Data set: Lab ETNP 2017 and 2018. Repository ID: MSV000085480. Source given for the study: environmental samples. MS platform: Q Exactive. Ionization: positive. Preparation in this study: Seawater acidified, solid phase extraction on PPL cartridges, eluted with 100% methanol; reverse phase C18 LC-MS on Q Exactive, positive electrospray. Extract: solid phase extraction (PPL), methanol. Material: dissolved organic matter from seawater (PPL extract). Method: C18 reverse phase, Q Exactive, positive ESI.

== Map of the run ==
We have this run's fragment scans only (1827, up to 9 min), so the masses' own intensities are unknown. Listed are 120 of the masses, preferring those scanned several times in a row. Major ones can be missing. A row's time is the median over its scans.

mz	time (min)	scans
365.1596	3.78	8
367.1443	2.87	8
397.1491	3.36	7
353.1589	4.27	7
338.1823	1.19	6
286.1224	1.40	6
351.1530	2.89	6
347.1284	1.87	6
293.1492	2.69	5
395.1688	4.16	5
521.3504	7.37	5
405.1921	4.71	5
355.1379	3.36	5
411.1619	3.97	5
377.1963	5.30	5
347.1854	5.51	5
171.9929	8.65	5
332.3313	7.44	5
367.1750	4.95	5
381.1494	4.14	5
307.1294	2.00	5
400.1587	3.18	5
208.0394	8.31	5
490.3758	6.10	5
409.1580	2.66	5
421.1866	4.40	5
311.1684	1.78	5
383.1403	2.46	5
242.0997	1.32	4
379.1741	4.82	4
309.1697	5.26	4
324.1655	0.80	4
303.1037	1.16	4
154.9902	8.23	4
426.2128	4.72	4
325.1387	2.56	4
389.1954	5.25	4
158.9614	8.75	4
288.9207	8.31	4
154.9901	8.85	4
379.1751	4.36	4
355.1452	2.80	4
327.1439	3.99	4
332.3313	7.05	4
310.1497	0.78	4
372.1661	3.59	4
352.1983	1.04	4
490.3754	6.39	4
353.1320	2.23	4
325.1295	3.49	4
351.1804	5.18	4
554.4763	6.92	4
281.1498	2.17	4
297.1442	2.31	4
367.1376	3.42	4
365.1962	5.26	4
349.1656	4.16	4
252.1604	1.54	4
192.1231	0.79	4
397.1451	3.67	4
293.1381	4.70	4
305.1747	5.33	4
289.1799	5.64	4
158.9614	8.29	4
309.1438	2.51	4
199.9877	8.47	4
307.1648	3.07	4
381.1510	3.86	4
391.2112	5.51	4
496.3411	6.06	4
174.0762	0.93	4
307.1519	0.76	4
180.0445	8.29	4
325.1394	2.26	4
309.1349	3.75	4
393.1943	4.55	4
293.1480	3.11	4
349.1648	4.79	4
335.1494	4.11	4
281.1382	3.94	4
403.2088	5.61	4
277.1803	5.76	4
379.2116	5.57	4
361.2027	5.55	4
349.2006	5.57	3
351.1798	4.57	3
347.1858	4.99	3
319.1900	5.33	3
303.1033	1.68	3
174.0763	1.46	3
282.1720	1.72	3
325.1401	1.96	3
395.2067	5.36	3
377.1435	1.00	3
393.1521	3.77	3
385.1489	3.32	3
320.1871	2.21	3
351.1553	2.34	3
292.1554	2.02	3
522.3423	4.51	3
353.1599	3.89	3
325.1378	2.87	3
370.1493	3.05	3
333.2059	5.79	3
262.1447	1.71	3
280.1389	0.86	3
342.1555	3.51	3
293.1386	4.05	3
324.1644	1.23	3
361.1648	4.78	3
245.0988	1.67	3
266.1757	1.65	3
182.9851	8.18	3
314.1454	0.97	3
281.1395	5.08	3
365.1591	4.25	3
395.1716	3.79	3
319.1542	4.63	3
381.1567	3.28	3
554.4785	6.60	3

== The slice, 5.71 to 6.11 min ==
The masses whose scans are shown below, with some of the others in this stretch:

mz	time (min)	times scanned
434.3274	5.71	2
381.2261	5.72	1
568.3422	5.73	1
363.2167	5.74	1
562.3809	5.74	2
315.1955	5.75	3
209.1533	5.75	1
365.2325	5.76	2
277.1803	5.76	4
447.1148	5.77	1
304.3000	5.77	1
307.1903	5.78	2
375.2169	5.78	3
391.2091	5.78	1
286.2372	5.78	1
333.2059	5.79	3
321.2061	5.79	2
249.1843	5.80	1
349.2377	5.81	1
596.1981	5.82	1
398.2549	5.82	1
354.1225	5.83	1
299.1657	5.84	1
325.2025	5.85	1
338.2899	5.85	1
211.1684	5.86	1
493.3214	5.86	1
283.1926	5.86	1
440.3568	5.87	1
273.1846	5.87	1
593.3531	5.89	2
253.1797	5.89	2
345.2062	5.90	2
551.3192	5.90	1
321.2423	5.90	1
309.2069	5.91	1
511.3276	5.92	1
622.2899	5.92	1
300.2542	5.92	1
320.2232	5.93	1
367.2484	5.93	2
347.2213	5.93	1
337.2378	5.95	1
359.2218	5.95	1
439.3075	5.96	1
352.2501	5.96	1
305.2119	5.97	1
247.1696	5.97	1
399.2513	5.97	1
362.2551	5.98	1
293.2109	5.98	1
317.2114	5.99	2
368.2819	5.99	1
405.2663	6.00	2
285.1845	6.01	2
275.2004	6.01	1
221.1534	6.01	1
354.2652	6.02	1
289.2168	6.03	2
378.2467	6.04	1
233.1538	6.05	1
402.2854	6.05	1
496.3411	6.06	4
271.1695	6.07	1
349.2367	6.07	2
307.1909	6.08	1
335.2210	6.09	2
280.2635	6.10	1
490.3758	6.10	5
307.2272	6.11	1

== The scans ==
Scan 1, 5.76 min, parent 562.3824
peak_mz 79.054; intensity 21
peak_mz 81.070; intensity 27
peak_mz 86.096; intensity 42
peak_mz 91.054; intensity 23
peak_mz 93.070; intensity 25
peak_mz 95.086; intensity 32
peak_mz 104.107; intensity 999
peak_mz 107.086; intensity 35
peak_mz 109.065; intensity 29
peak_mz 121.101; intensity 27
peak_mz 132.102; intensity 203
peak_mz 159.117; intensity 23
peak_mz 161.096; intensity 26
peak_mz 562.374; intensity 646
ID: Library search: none. No confident formula. By mass alone: 132.102 C6H14NO2+, 104.107 C5H14NO+. Often a marker: 104.107 (choline); isomers are possible.

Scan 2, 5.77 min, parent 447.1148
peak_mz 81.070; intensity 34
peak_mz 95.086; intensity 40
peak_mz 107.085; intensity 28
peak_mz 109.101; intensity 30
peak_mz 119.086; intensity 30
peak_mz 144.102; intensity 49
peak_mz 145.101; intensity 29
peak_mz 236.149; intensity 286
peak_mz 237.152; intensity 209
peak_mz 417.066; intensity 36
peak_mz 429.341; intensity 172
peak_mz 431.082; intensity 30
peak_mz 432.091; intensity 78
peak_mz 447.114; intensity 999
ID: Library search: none. No confident formula. By mass alone: 144.102 C7H14NO2+, 119.086 C9H11+, 109.101 C8H13+, 107.085 C8H11+, 95.086 C7H11+, 81.070 C6H9+.

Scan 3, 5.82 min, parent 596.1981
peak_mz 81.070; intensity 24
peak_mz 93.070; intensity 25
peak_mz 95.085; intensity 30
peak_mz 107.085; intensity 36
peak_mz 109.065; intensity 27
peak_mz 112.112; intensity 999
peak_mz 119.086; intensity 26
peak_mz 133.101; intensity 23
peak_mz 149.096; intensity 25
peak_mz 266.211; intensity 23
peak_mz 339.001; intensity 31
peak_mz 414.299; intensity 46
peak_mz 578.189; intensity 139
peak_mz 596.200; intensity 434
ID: Precursor ion composition C27H34NO14+; no structure assigned.
Assigned peaks:
- 596.200 = precursor
- 578.189 = C27H32NO13+ (H2O lost)
- 112.112 = C7H14N+

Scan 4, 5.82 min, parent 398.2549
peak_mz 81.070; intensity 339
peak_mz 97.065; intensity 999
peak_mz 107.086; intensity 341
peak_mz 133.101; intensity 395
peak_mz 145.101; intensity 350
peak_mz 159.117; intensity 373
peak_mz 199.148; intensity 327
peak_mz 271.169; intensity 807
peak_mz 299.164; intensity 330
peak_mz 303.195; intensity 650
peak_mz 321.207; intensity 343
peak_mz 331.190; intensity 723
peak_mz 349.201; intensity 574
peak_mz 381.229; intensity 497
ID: C21H36NO6+; most likely C21H32O6 as [M+NH4]+. No structure assigned.
Assigned peaks:
- 349.201 = C20H29O5+
- 331.190 = C20H27O4+
- 321.207 = C19H29O4+ (C2H7NO2 lost)
- 303.195 = C19H27O3+
- 299.164 = C19H23O3+
- 271.169 = C18H23O2+
- 199.148 = C15H19+
- 159.117 = C12H15+
- 107.086 = C8H11+
- 97.065 = C6H9O+
- 81.070 = C6H9+

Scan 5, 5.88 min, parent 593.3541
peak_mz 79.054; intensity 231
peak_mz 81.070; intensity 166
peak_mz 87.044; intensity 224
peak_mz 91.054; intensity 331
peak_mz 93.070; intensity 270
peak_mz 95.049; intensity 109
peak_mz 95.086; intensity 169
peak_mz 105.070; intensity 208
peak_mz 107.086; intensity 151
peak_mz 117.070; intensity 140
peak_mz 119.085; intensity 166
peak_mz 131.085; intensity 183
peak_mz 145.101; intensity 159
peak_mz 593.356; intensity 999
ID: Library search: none. Tentative formulas, best first: C29H53O12+, score 0.75. The first would be C29H52O12 as [M+H]+. If C29H53O12+: assigned ions: 131.085 C10H11+, 119.085 C9H11+, 117.070 C9H9+, 107.086 C8H11+, 105.070 C8H9+, 95.086 C7H11+, 95.049 C6H7O+, 93.070 C7H9+, 91.054 C7H7+, 87.044 C4H7O2+, 81.070 C6H9+, 79.054 C6H7+.

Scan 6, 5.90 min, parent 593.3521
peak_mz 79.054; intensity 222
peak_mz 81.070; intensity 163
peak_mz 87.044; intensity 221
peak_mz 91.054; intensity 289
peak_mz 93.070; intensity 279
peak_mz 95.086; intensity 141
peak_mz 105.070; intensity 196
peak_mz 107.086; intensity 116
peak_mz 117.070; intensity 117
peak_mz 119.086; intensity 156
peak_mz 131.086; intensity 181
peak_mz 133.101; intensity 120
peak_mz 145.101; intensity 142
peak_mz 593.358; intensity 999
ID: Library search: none. Tentative formulas, best first: C29H53O12+, score 0.37. By mass alone: 131.086 C10H11+, 119.086 C9H11+, 117.070 C9H9+, 107.086 C8H11+, 105.070 C8H9+, 95.086 C7H11+, 93.070 C7H9+, 91.054 C7H7+, 87.044 C4H7O2+, 81.070 C6H9+, 79.054 C6H7+. Often a marker: 91.054 (benzyl or tropylium); isomers are possible.

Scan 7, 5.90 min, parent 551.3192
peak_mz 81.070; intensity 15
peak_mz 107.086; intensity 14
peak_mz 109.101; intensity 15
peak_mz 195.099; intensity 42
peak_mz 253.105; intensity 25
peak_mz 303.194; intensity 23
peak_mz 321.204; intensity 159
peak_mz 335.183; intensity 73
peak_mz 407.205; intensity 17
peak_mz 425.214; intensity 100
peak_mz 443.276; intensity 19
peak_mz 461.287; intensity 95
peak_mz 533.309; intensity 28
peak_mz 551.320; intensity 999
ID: C28H48NaO9+; most likely C28H48O9 as [M+Na]+. No structure assigned.
Assigned peaks:
- 551.320 = precursor
- 533.309 = C28H46NaO8+ (H2O lost)
- 461.287 = C25H42NaO6+ (C3H6O3 lost)
- 443.276 = C25H40NaO5+
- 425.214 = C20H34NaO8+
- 407.205 = C20H32NaO7+
- 335.183 = C17H28NaO5+
- 321.204 = C17H30NaO4+
- 303.194 = C17H28NaO3+
- 253.105 = C11H18NaO5+
- 195.099 = C9H16NaO3+
- 109.101 = C8H13+
- 107.086 = C8H11+
- 81.070 = C6H9+

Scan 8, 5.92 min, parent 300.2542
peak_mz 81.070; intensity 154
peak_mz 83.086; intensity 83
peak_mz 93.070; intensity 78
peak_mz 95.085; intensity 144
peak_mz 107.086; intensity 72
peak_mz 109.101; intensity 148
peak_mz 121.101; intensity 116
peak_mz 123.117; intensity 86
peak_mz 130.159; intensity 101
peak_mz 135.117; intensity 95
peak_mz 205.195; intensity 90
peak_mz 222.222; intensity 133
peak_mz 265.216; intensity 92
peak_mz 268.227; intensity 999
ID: C17H34NO3+; most likely C17H33NO3 as [M+H]+. No structure assigned.
Assigned peaks:
- 268.227 = C16H30NO2+ (CH4O lost)
- 265.216 = C17H29O2+ (H2O + NH3 lost)
- 222.222 = C15H28N+ (C2H6O3 lost)
- 205.195 = C15H25+
- 135.117 = C10H15+
- 130.159 = C8H20N+
- 123.117 = C9H15+
- 121.101 = C9H13+
- 109.101 = C8H13+
- 107.086 = C8H11+
- 95.085 = C7H11+
- 93.070 = C7H9+
- 83.086 = C6H11+
- 81.070 = C6H9+

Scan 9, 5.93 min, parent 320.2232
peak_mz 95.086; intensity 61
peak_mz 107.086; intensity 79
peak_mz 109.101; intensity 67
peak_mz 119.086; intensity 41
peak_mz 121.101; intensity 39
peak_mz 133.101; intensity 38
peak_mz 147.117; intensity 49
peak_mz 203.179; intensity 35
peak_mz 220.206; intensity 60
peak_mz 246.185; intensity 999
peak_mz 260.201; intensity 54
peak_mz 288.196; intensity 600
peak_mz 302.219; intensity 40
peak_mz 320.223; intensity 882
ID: C19H30NO3+; most likely C19H29NO3 as [M+H]+. No structure assigned.
Assigned peaks:
- 320.223 = precursor
- 288.196 = C18H26NO2+ (CH4O lost)
- 260.201 = C17H26NO+ (C2H4O2 lost)
- 246.185 = C16H24NO+ (C3H6O2 lost)
- 220.206 = C15H26N+
- 147.117 = C11H15+
- 119.086 = C9H11+
- 109.101 = C8H13+
- 107.086 = C8H11+
- 95.086 = C7H11+

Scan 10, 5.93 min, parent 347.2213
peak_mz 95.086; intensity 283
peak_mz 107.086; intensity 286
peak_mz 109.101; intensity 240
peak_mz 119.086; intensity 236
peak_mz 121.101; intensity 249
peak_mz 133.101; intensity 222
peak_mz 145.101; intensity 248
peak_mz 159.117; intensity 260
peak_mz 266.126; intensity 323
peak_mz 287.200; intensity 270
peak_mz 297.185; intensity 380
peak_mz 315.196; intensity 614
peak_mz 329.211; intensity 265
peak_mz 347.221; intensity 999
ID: Composition C21H31O4+; not identified further.
Assigned peaks:
- 347.221 = precursor
- 329.211 = C21H29O3+ (H2O lost)
- 315.196 = C20H27O3+ (CH4O lost)
- 297.185 = C20H25O2+
- 287.200 = C19H27O2+ (C2H4O2 lost)
- 159.117 = C12H15+
- 121.101 = C9H13+
- 119.086 = C9H11+
- 109.101 = C8H13+
- 107.086 = C8H11+
- 95.086 = C7H11+

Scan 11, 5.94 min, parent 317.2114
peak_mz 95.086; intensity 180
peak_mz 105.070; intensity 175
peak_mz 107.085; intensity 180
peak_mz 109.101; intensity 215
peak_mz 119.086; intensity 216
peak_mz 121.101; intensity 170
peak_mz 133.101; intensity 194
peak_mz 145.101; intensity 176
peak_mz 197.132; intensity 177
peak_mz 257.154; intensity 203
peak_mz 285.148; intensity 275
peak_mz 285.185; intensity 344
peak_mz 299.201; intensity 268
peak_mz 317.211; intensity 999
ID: Composition C20H29O3+; not identified further.
Assigned peaks:
- 317.211 = precursor
- 299.201 = C20H27O2+ (H2O lost)
- 285.185 = C19H25O2+ (CH4O lost)
- 257.154 = C17H21O2+ (C3H8O lost)
- 197.132 = C15H17+
- 121.101 = C9H13+
- 119.086 = C9H11+
- 109.101 = C8H13+
- 107.085 = C8H11+
- 105.070 = C8H9+
- 95.086 = C7H11+

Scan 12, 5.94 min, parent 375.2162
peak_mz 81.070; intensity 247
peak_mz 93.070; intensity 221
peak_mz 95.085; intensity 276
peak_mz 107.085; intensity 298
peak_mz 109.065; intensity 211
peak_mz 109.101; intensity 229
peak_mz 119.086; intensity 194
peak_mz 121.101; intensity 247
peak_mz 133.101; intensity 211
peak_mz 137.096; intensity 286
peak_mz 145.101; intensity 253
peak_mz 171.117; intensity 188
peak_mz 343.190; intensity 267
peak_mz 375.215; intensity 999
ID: Composition C22H31O5+; not identified further.
Assigned peaks:
- 375.215 = precursor
- 343.190 = C21H27O4+ (CH4O lost)
- 171.117 = C13H15+
- 137.096 = C9H13O+
- 121.101 = C9H13+
- 119.086 = C9H11+
- 109.101 = C8H13+
- 109.065 = C7H9O+
- 107.085 = C8H11+
- 95.085 = C7H11+
- 93.070 = C7H9+
- 81.070 = C6H9+

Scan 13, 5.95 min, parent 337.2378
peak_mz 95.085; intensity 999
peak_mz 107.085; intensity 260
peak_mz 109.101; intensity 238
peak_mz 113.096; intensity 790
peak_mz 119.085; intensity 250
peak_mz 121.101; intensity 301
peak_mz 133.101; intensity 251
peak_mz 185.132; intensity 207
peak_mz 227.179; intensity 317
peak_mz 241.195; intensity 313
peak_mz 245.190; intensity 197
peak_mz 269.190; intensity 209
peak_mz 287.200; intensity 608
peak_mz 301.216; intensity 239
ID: Composition C20H33O4+; not identified further.
Assigned peaks:
- 301.216 = C20H29O2+ (2 H2O lost)
- 287.200 = C19H27O2+
- 269.190 = C19H25O+
- 245.190 = C17H25O+ (C3H8O3 lost)
- 241.195 = C18H25+
- 227.179 = C17H23+
- 185.132 = C14H17+
- 121.101 = C9H13+
- 119.085 = C9H11+
- 113.096 = C7H13O+
- 109.101 = C8H13+
- 107.085 = C8H11+
- 95.085 = C7H11+

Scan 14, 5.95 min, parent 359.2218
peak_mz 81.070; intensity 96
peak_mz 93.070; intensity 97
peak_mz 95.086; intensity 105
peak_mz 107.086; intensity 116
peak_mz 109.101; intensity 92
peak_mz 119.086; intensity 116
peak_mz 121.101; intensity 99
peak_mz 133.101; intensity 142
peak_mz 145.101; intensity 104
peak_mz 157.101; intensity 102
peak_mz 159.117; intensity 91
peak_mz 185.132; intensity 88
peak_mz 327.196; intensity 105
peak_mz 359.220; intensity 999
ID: Composition C22H31O4+; not identified further.
Assigned peaks:
- 359.220 = precursor
- 327.196 = C21H27O3+ (CH4O lost)
- 185.132 = C14H17+
- 159.117 = C12H15+
- 157.101 = C12H13+
- 121.101 = C9H13+
- 119.086 = C9H11+
- 109.101 = C8H13+
- 107.086 = C8H11+
- 95.086 = C7H11+
- 93.070 = C7H9+
- 81.070 = C6H9+

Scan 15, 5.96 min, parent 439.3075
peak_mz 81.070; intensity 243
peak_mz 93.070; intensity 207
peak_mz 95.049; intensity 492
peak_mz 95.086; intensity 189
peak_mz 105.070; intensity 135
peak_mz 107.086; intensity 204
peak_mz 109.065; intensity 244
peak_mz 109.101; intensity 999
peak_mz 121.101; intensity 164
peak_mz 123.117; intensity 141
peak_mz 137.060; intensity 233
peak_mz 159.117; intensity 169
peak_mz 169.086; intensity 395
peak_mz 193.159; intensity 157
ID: C25H43O6+; most likely C25H42O6 as [M+H]+. No structure assigned.
Assigned peaks:
- 193.159 = C13H21O+
- 169.086 = C9H13O3+
- 159.117 = C12H15+
- 137.060 = C8H9O2+
- 123.117 = C9H15+
- 121.101 = C9H13+
- 109.101 = C8H13+
- 109.065 = C7H9O+
- 107.086 = C8H11+
- 105.070 = C8H9+
- 95.086 = C7H11+
- 95.049 = C6H7O+
- 93.070 = C7H9+
- 81.070 = C6H9+

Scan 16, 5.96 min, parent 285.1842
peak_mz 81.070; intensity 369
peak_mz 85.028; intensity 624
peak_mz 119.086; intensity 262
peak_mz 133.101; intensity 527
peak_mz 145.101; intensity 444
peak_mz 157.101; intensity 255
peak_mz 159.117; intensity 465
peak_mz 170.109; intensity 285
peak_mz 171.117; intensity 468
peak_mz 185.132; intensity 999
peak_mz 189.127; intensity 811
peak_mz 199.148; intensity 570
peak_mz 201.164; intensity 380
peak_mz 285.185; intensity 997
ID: Composition C19H25O2+; not identified further.
Assigned peaks:
- 285.185 = precursor
- 201.164 = C15H21+ (C4H4O2 lost)
- 199.148 = C15H19+ (C4H6O2 lost)
- 189.127 = C13H17O+ (C6H8O lost)
- 185.132 = C14H17+
- 171.117 = C13H15+
- 170.109 = C13H14+•
- 159.117 = C12H15+
- 157.101 = C12H13+
- 119.086 = C9H11+
- 85.028 = C4H5O2+
- 81.070 = C6H9+

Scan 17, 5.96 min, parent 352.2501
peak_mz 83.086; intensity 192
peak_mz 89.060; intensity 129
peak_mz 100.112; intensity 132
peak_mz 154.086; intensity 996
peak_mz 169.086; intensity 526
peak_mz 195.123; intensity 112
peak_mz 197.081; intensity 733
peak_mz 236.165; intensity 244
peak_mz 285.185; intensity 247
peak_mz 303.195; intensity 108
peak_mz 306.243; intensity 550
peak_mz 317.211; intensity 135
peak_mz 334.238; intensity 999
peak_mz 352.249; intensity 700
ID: C20H34NO4+; most likely C20H33NO4 as [M+H]+. No structure assigned.
Assigned peaks:
- 352.249 = precursor
- 334.238 = C20H32NO3+ (H2O lost)
- 317.211 = C20H29O3+ (H2O + NH3 lost)
- 306.243 = C19H32NO2+ (CH2O2 lost)
- 303.195 = C19H27O3+
- 285.185 = C19H25O2+
- 236.165 = C14H22NO2+
- 197.081 = C10H13O4+
- 169.086 = C9H13O3+
- 154.086 = C8H12NO2+
- 100.112 = C6H14N+
- 83.086 = C6H11+

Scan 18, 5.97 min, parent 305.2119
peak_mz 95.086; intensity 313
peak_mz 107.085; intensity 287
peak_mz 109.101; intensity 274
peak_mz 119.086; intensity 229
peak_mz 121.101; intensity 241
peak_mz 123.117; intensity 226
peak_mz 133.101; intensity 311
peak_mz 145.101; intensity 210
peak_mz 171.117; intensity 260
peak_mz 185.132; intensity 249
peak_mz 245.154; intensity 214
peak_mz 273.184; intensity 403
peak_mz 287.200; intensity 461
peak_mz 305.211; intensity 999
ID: Composition C19H29O3+; not identified further.
Assigned peaks:
- 305.211 = precursor
- 287.200 = C19H27O2+ (H2O lost)
- 273.184 = C18H25O2+ (CH4O lost)
- 245.154 = C16H21O2+ (C3H8O lost)
- 185.132 = C14H17+
- 171.117 = C13H15+
- 123.117 = C9H15+
- 121.101 = C9H13+
- 119.086 = C9H11+
- 109.101 = C8H13+
- 107.085 = C8H11+
- 95.086 = C7H11+

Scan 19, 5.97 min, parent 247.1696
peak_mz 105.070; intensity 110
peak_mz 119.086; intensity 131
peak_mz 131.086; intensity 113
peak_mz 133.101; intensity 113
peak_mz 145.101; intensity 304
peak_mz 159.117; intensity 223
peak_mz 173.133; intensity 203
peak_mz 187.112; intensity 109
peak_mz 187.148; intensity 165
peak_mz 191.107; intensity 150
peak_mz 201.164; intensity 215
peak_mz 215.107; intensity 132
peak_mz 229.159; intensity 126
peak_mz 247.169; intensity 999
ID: Composition C16H23O2+; not identified further.
Assigned peaks:
- 247.169 = precursor
- 229.159 = C16H21O+ (H2O lost)
- 201.164 = C15H21+ (CH2O2 lost)
- 191.107 = C12H15O2+ (C4H8 lost)
- 187.148 = C14H19+ (C2H4O2 lost)
- 187.112 = C13H15O+ (C3H8O lost)
- 173.133 = C13H17+ (C3H6O2 lost)
- 159.117 = C12H15+ (C4H8O2 lost)
- 131.086 = C10H11+
- 119.086 = C9H11+
- 105.070 = C8H9+

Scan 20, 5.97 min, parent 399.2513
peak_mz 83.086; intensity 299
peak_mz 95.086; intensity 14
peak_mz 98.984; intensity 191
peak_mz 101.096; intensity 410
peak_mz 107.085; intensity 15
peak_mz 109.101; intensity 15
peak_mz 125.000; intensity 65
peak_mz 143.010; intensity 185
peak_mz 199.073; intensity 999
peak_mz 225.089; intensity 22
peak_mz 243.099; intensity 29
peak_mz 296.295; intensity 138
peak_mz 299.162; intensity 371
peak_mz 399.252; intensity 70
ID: C18H39O7P, [M+H]+: Tri(butoxyethyl)phosphate or an isomer (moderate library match). CCCCOCCOP(=O)(OCCOCCCC)OCCOCCCC. Belongs to Organic phosphoric acids and derivatives.
Assigned peaks:
- 399.252 = precursor
- 299.162 = C12H28O6P+
- 243.099 = C8H20O6P+
- 225.089 = C8H18O5P+
- 199.073 = C6H16O5P+
- 143.010 = C2H8O5P+
- 125.000 = C2H6O4P+
- 101.096 = C6H13O+
- 98.984 = H4O4P+
- 83.086 = C6H11+

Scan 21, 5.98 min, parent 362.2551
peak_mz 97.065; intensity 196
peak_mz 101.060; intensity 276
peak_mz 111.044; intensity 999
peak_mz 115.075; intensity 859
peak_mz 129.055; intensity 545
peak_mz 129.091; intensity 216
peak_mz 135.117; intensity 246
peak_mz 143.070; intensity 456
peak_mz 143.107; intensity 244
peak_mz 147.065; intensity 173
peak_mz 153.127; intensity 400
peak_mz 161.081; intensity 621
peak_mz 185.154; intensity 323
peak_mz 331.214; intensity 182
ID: C18H36NO6+; most likely C18H32O6 as [M+NH4]+. No structure assigned. Class: Fatty Acyls.
Assigned peaks:
- 185.154 = C11H21O2+
- 161.081 = C7H13O4+
- 153.127 = C10H17O+
- 147.065 = C6H11O4+
- 143.107 = C8H15O2+
- 143.070 = C7H11O3+
- 135.117 = C10H15+
- 129.091 = C7H13O2+
- 129.055 = C6H9O3+
- 115.075 = C6H11O2+
- 111.044 = C6H7O2+
- 101.060 = C5H9O2+
- 97.065 = C6H9O+

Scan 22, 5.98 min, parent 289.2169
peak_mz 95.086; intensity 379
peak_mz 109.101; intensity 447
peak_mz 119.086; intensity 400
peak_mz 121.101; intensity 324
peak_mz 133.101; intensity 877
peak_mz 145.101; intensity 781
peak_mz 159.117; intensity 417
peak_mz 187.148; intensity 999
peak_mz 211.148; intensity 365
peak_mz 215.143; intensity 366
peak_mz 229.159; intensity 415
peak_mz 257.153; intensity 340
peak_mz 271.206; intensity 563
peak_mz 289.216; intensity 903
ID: Composition C19H29O2+; not identified further.
Assigned peaks:
- 289.216 = precursor
- 271.206 = C19H27O+ (H2O lost)
- 229.159 = C16H21O+ (C3H8O lost)
- 215.143 = C15H19O+ (C4H10O lost)
- 211.148 = C16H19+
- 187.148 = C14H19+
- 159.117 = C12H15+
- 121.101 = C9H13+
- 119.086 = C9H11+
- 109.101 = C8H13+
- 95.086 = C7H11+

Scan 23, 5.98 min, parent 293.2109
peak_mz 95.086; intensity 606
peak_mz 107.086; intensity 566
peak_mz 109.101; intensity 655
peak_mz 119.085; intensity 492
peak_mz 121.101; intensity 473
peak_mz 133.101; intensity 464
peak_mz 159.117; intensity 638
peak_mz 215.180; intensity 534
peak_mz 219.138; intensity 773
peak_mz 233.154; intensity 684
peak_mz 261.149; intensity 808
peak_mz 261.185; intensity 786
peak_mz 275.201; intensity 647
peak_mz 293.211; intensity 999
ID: Composition C18H29O3+; not identified further.
Assigned peaks:
- 293.211 = precursor
- 275.201 = C18H27O2+ (H2O lost)
- 261.185 = C17H25O2+ (CH4O lost)
- 233.154 = C15H21O2+ (C3H8O lost)
- 219.138 = C14H19O2+ (C4H10O lost)
- 215.180 = C16H23+ (C2H6O3 lost)
- 159.117 = C12H15+
- 121.101 = C9H13+
- 119.085 = C9H11+
- 109.101 = C8H13+
- 107.086 = C8H11+
- 95.086 = C7H11+

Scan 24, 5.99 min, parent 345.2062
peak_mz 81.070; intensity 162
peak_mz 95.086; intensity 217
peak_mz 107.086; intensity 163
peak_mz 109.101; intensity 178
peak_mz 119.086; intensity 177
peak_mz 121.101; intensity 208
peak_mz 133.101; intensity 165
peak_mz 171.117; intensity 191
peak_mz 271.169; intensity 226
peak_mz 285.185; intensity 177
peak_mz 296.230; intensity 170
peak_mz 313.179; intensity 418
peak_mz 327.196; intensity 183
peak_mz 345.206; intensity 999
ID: Composition C21H29O4+; not identified further.
Assigned peaks:
- 345.206 = precursor
- 327.196 = C21H27O3+ (H2O lost)
- 313.179 = C20H25O3+ (CH4O lost)
- 285.185 = C19H25O2+ (C2H4O2 lost)
- 271.169 = C18H23O2+ (C3H6O2 lost)
- 171.117 = C13H15+
- 121.101 = C9H13+
- 119.086 = C9H11+
- 109.101 = C8H13+
- 107.086 = C8H11+
- 95.086 = C7H11+
- 81.070 = C6H9+

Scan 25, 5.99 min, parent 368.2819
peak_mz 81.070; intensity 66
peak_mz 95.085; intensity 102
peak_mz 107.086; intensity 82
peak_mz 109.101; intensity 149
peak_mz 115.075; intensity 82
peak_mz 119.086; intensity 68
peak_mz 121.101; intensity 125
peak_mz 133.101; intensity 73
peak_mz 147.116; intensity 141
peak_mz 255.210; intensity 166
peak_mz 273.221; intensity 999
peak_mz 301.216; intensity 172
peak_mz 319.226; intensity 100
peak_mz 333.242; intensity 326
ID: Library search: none. No confident formula. By mass alone: 147.116 C11H15+, 121.101 C9H13+, 119.086 C9H11+, 115.075 C6H11O2+, 109.101 C8H13+, 107.086 C8H11+, 95.085 C7H11+, 81.070 C6H9+.

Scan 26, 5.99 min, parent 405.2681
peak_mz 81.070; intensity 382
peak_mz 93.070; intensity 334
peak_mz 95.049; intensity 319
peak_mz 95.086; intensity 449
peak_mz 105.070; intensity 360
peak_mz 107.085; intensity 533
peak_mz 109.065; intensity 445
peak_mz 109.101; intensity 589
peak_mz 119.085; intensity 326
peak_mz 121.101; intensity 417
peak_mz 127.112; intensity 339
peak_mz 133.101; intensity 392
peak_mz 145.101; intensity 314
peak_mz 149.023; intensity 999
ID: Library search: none. Tentative formulas, best first: C21H41O5S+, score 0.22. By mass alone: 127.112 C8H15O+, 121.101 C9H13+, 119.085 C9H11+, 109.101 C8H13+, 109.065 C7H9O+, 107.085 C8H11+, 105.070 C8H9+, 95.086 C7H11+, 95.049 C6H7O+, 93.070 C7H9+, 81.070 C6H9+.

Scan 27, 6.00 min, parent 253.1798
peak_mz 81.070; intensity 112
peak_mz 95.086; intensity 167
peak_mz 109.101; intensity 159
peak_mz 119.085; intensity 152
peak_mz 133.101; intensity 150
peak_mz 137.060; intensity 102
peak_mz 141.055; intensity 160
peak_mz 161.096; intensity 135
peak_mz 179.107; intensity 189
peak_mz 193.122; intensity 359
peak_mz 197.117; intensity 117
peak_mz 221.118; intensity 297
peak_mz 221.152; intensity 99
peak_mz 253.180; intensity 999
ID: Composition C15H25O3+; not identified further.
Assigned peaks:
- 253.180 = precursor
- 197.117 = C11H17O3+ (C4H8 lost)
- 193.122 = C12H17O2+ (C3H8O lost)
- 179.107 = C11H15O2+ (C4H10O lost)
- 141.055 = C7H9O3+
- 137.060 = C8H9O2+
- 119.085 = C9H11+
- 109.101 = C8H13+
- 95.086 = C7H11+
- 81.070 = C6H9+

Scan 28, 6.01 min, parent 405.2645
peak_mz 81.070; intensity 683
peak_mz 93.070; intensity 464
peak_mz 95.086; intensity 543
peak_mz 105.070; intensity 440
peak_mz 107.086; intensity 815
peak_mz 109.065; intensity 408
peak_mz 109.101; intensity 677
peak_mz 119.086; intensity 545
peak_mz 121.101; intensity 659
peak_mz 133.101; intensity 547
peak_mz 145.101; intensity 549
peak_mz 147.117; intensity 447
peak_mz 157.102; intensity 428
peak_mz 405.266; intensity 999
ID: Composition C24H37O5+; not identified further.
Assigned peaks:
- 405.266 = precursor
- 157.102 = C12H13+
- 147.117 = C11H15+
- 121.101 = C9H13+
- 119.086 = C9H11+
- 109.101 = C8H13+
- 109.065 = C7H9O+
- 107.086 = C8H11+
- 105.070 = C8H9+
- 95.086 = C7H11+
- 93.070 = C7H9+
- 81.070 = C6H9+

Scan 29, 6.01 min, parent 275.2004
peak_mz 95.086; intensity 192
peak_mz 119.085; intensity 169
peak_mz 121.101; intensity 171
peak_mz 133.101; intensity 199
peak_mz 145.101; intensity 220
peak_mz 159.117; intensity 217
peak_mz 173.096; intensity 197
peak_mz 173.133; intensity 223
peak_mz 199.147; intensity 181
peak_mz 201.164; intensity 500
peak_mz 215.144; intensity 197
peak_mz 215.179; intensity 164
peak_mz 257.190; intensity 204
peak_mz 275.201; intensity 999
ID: Composition C18H27O2+; not identified further.
Assigned peaks:
- 275.201 = precursor
- 257.190 = C18H25O+ (H2O lost)
- 215.179 = C16H23+ (C2H4O2 lost)
- 215.144 = C15H19O+ (C3H8O lost)
- 201.164 = C15H21+ (C3H6O2 lost)
- 199.147 = C15H19+ (C3H8O2 lost)
- 173.133 = C13H17+
- 173.096 = C12H13O+
- 159.117 = C12H15+
- 121.101 = C9H13+
- 119.085 = C9H11+
- 95.086 = C7H11+

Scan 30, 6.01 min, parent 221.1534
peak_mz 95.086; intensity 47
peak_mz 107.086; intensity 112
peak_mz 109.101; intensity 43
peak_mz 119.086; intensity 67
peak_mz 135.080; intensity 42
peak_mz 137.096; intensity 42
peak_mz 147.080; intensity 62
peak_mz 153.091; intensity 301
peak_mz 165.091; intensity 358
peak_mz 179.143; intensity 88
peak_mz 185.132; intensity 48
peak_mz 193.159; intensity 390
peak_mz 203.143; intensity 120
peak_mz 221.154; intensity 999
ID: Composition C14H21O2+; not identified further.
Assigned peaks:
- 221.154 = precursor
- 203.143 = C14H19O+ (H2O lost)
- 193.159 = C13H21O+ (CO lost)
- 185.132 = C14H17+ (2 H2O lost)
- 179.143 = C12H19O+ (C2H2O lost)
- 165.091 = C10H13O2+ (C4H8 lost)
- 153.091 = C9H13O2+ (C5H8 lost)
- 147.080 = C10H11O+ (C4H10O lost)
- 137.096 = C9H13O+ (C5H8O lost)
- 135.080 = C9H11O+ (C5H10O lost)
- 119.086 = C9H11+
- 109.101 = C8H13+
- 107.086 = C8H11+
- 95.086 = C7H11+

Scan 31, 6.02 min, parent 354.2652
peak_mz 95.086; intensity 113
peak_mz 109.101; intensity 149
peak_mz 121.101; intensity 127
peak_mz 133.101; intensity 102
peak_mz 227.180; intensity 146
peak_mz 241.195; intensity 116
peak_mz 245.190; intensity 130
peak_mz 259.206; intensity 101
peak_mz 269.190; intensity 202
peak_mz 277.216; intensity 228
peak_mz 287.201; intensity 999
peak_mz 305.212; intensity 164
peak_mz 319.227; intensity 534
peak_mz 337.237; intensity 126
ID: C20H36NO4+; most likely C20H32O4 as [M+NH4]+. No structure assigned.
Assigned peaks:
- 337.237 = C20H33O4+ (NH3 lost)
- 319.227 = C20H31O3+ (H2O + NH3 lost)
- 305.212 = C19H29O3+
- 287.201 = C19H27O2+
- 277.216 = C18H29O2+ (C2H7NO2 lost)
- 269.190 = C19H25O+
- 259.206 = C18H27O+
- 245.190 = C17H25O+
- 241.195 = C18H25+
- 227.180 = C17H23+
- 121.101 = C9H13+
- 109.101 = C8H13+
- 95.086 = C7H11+

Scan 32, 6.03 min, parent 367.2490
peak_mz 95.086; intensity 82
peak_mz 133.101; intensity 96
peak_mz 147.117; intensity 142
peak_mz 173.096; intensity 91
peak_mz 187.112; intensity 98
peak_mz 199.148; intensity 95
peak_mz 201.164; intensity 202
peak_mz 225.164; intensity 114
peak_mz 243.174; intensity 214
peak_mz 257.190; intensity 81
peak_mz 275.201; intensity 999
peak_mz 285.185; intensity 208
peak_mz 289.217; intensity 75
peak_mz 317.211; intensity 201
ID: C21H35O5+; most likely C21H34O5 as [M+H]+. No structure assigned.
Assigned peaks:
- 317.211 = C20H29O3+
- 289.217 = C19H29O2+ (C2H6O3 lost)
- 285.185 = C19H25O2+
- 275.201 = C18H27O2+ (C3H8O3 lost)
- 257.190 = C18H25O+
- 201.164 = C15H21+
- 199.148 = C15H19+
- 187.112 = C13H15O+
- 173.096 = C12H13O+
- 147.117 = C11H15+
- 95.086 = C7H11+

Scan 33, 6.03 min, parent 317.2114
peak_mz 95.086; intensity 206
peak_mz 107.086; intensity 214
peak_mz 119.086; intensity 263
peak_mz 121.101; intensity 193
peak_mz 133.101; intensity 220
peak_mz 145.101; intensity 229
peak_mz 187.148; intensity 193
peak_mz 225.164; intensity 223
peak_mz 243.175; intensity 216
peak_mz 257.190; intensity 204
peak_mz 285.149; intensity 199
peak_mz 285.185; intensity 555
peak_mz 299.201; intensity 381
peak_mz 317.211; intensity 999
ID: Composition C20H29O3+; not identified further.
Assigned peaks:
- 317.211 = precursor
- 299.201 = C20H27O2+ (H2O lost)
- 285.185 = C19H25O2+ (CH4O lost)
- 257.190 = C18H25O+ (C2H4O2 lost)
- 243.175 = C17H23O+ (C3H6O2 lost)
- 225.164 = C17H21+ (C3H8O3 lost)
- 187.148 = C14H19+
- 121.101 = C9H13+
- 119.086 = C9H11+
- 107.086 = C8H11+
- 95.086 = C7H11+

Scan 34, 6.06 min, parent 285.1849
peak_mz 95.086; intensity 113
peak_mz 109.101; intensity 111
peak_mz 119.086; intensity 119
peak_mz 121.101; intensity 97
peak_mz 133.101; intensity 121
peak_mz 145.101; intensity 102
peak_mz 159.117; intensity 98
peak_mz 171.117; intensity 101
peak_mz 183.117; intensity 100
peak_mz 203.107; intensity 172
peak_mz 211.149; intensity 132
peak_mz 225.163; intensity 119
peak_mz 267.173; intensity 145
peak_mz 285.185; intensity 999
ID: Composition C19H25O2+; not identified further.
Assigned peaks:
- 285.185 = precursor
- 267.173 = C19H23O+ (H2O lost)
- 225.163 = C17H21+ (C2H4O2 lost)
- 211.149 = C16H19+ (C3H6O2 lost)
- 203.107 = C13H15O2+ (C6H10 lost)
- 183.117 = C14H15+
- 171.117 = C13H15+
- 159.117 = C12H15+
- 121.101 = C9H13+
- 119.086 = C9H11+
- 109.101 = C8H13+
- 95.086 = C7H11+

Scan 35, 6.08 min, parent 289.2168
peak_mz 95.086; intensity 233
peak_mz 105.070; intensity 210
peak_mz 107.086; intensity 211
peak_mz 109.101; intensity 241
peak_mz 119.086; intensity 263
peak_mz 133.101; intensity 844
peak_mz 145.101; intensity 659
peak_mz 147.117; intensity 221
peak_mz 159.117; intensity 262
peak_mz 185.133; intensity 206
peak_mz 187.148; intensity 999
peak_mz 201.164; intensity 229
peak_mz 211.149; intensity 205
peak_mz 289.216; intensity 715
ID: Composition C19H29O2+; not identified further.
Assigned peaks:
- 289.216 = precursor
- 211.149 = C16H19+
- 201.164 = C15H21+ (C4H8O2 lost)
- 187.148 = C14H19+
- 185.133 = C14H17+
- 159.117 = C12H15+
- 147.117 = C11H15+
- 119.086 = C9H11+
- 109.101 = C8H13+
- 107.086 = C8H11+
- 105.070 = C8H9+
- 95.086 = C7H11+

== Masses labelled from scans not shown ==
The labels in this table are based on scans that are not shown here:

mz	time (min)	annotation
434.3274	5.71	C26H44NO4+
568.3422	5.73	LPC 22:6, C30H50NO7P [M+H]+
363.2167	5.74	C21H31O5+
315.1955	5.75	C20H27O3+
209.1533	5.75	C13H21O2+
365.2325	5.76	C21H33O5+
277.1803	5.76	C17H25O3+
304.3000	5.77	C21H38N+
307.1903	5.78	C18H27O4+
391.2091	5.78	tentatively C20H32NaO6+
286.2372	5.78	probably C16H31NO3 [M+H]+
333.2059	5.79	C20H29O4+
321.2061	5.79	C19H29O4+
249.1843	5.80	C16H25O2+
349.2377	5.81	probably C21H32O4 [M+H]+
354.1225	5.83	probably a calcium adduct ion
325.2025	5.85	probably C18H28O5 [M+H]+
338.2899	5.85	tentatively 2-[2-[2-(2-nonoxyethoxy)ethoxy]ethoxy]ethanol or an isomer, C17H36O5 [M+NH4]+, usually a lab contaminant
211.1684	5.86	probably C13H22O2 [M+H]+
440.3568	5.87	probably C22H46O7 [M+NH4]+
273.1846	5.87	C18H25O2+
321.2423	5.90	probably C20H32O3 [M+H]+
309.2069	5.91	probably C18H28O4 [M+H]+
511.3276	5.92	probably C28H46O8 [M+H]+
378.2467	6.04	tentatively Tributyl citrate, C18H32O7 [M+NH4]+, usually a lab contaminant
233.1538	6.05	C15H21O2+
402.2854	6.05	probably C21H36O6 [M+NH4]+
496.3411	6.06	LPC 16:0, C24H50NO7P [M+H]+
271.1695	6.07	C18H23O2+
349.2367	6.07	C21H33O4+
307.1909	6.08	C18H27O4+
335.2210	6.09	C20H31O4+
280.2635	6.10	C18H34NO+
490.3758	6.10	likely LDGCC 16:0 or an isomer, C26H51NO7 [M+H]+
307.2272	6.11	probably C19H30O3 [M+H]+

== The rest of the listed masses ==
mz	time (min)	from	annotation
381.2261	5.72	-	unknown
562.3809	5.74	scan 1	unknown
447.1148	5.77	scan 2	unknown
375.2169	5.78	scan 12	C22H31O5+
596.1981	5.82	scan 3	C27H34NO14+
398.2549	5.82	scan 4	probably C21H32O6 [M+NH4]+
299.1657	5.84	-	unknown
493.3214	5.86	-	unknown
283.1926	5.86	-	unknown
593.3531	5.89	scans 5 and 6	unknown
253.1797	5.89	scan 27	C15H25O3+
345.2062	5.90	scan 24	C21H29O4+
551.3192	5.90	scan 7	probably C28H48O9 [M+Na]+
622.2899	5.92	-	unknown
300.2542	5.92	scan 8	probably C17H33NO3 [M+H]+
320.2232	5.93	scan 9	probably C19H29NO3 [M+H]+
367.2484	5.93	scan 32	probably C21H34O5 [M+H]+
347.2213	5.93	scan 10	C21H31O4+
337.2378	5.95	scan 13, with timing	probably [M+H]+ of the molecule that gives 354.2652 (C20H32O4)
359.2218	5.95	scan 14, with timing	C22H31O4+, though it may just be [M+Na]+ of the molecule that gives 354.2652 (C20H32O4)
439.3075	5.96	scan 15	probably C25H42O6 [M+H]+
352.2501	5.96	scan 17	probably C20H33NO4 [M+H]+
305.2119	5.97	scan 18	C19H29O3+
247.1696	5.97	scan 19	C16H23O2+
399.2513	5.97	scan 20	tentatively Tri(butoxyethyl)phosphate or an isomer, C18H39O7P [M+H]+, usually a lab contaminant
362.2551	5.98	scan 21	probably C18H32O6 [M+NH4]+
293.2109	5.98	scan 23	C18H29O3+
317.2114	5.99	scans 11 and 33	C20H29O3+
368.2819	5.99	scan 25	unknown
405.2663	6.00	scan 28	C24H37O5+
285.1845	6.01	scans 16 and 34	C19H25O2+
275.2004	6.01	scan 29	C18H27O2+
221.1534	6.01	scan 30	C14H21O2+
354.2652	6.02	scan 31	probably C20H32O4 [M+NH4]+
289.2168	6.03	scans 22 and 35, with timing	probably [M+H-H2O]+ of the molecule that gives 307.2272 (C19H30O3)

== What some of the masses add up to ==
- At 6.02 min, 2 masses probably come from one molecule, C20H32O4: 354.2652 [M+NH4]+ and 337.2378 [M+H]+.
- At 6.11 min, 2 masses probably come from one molecule, C19H30O3: 307.2272 [M+H]+ and 289.2168 [M+H-H2O]+.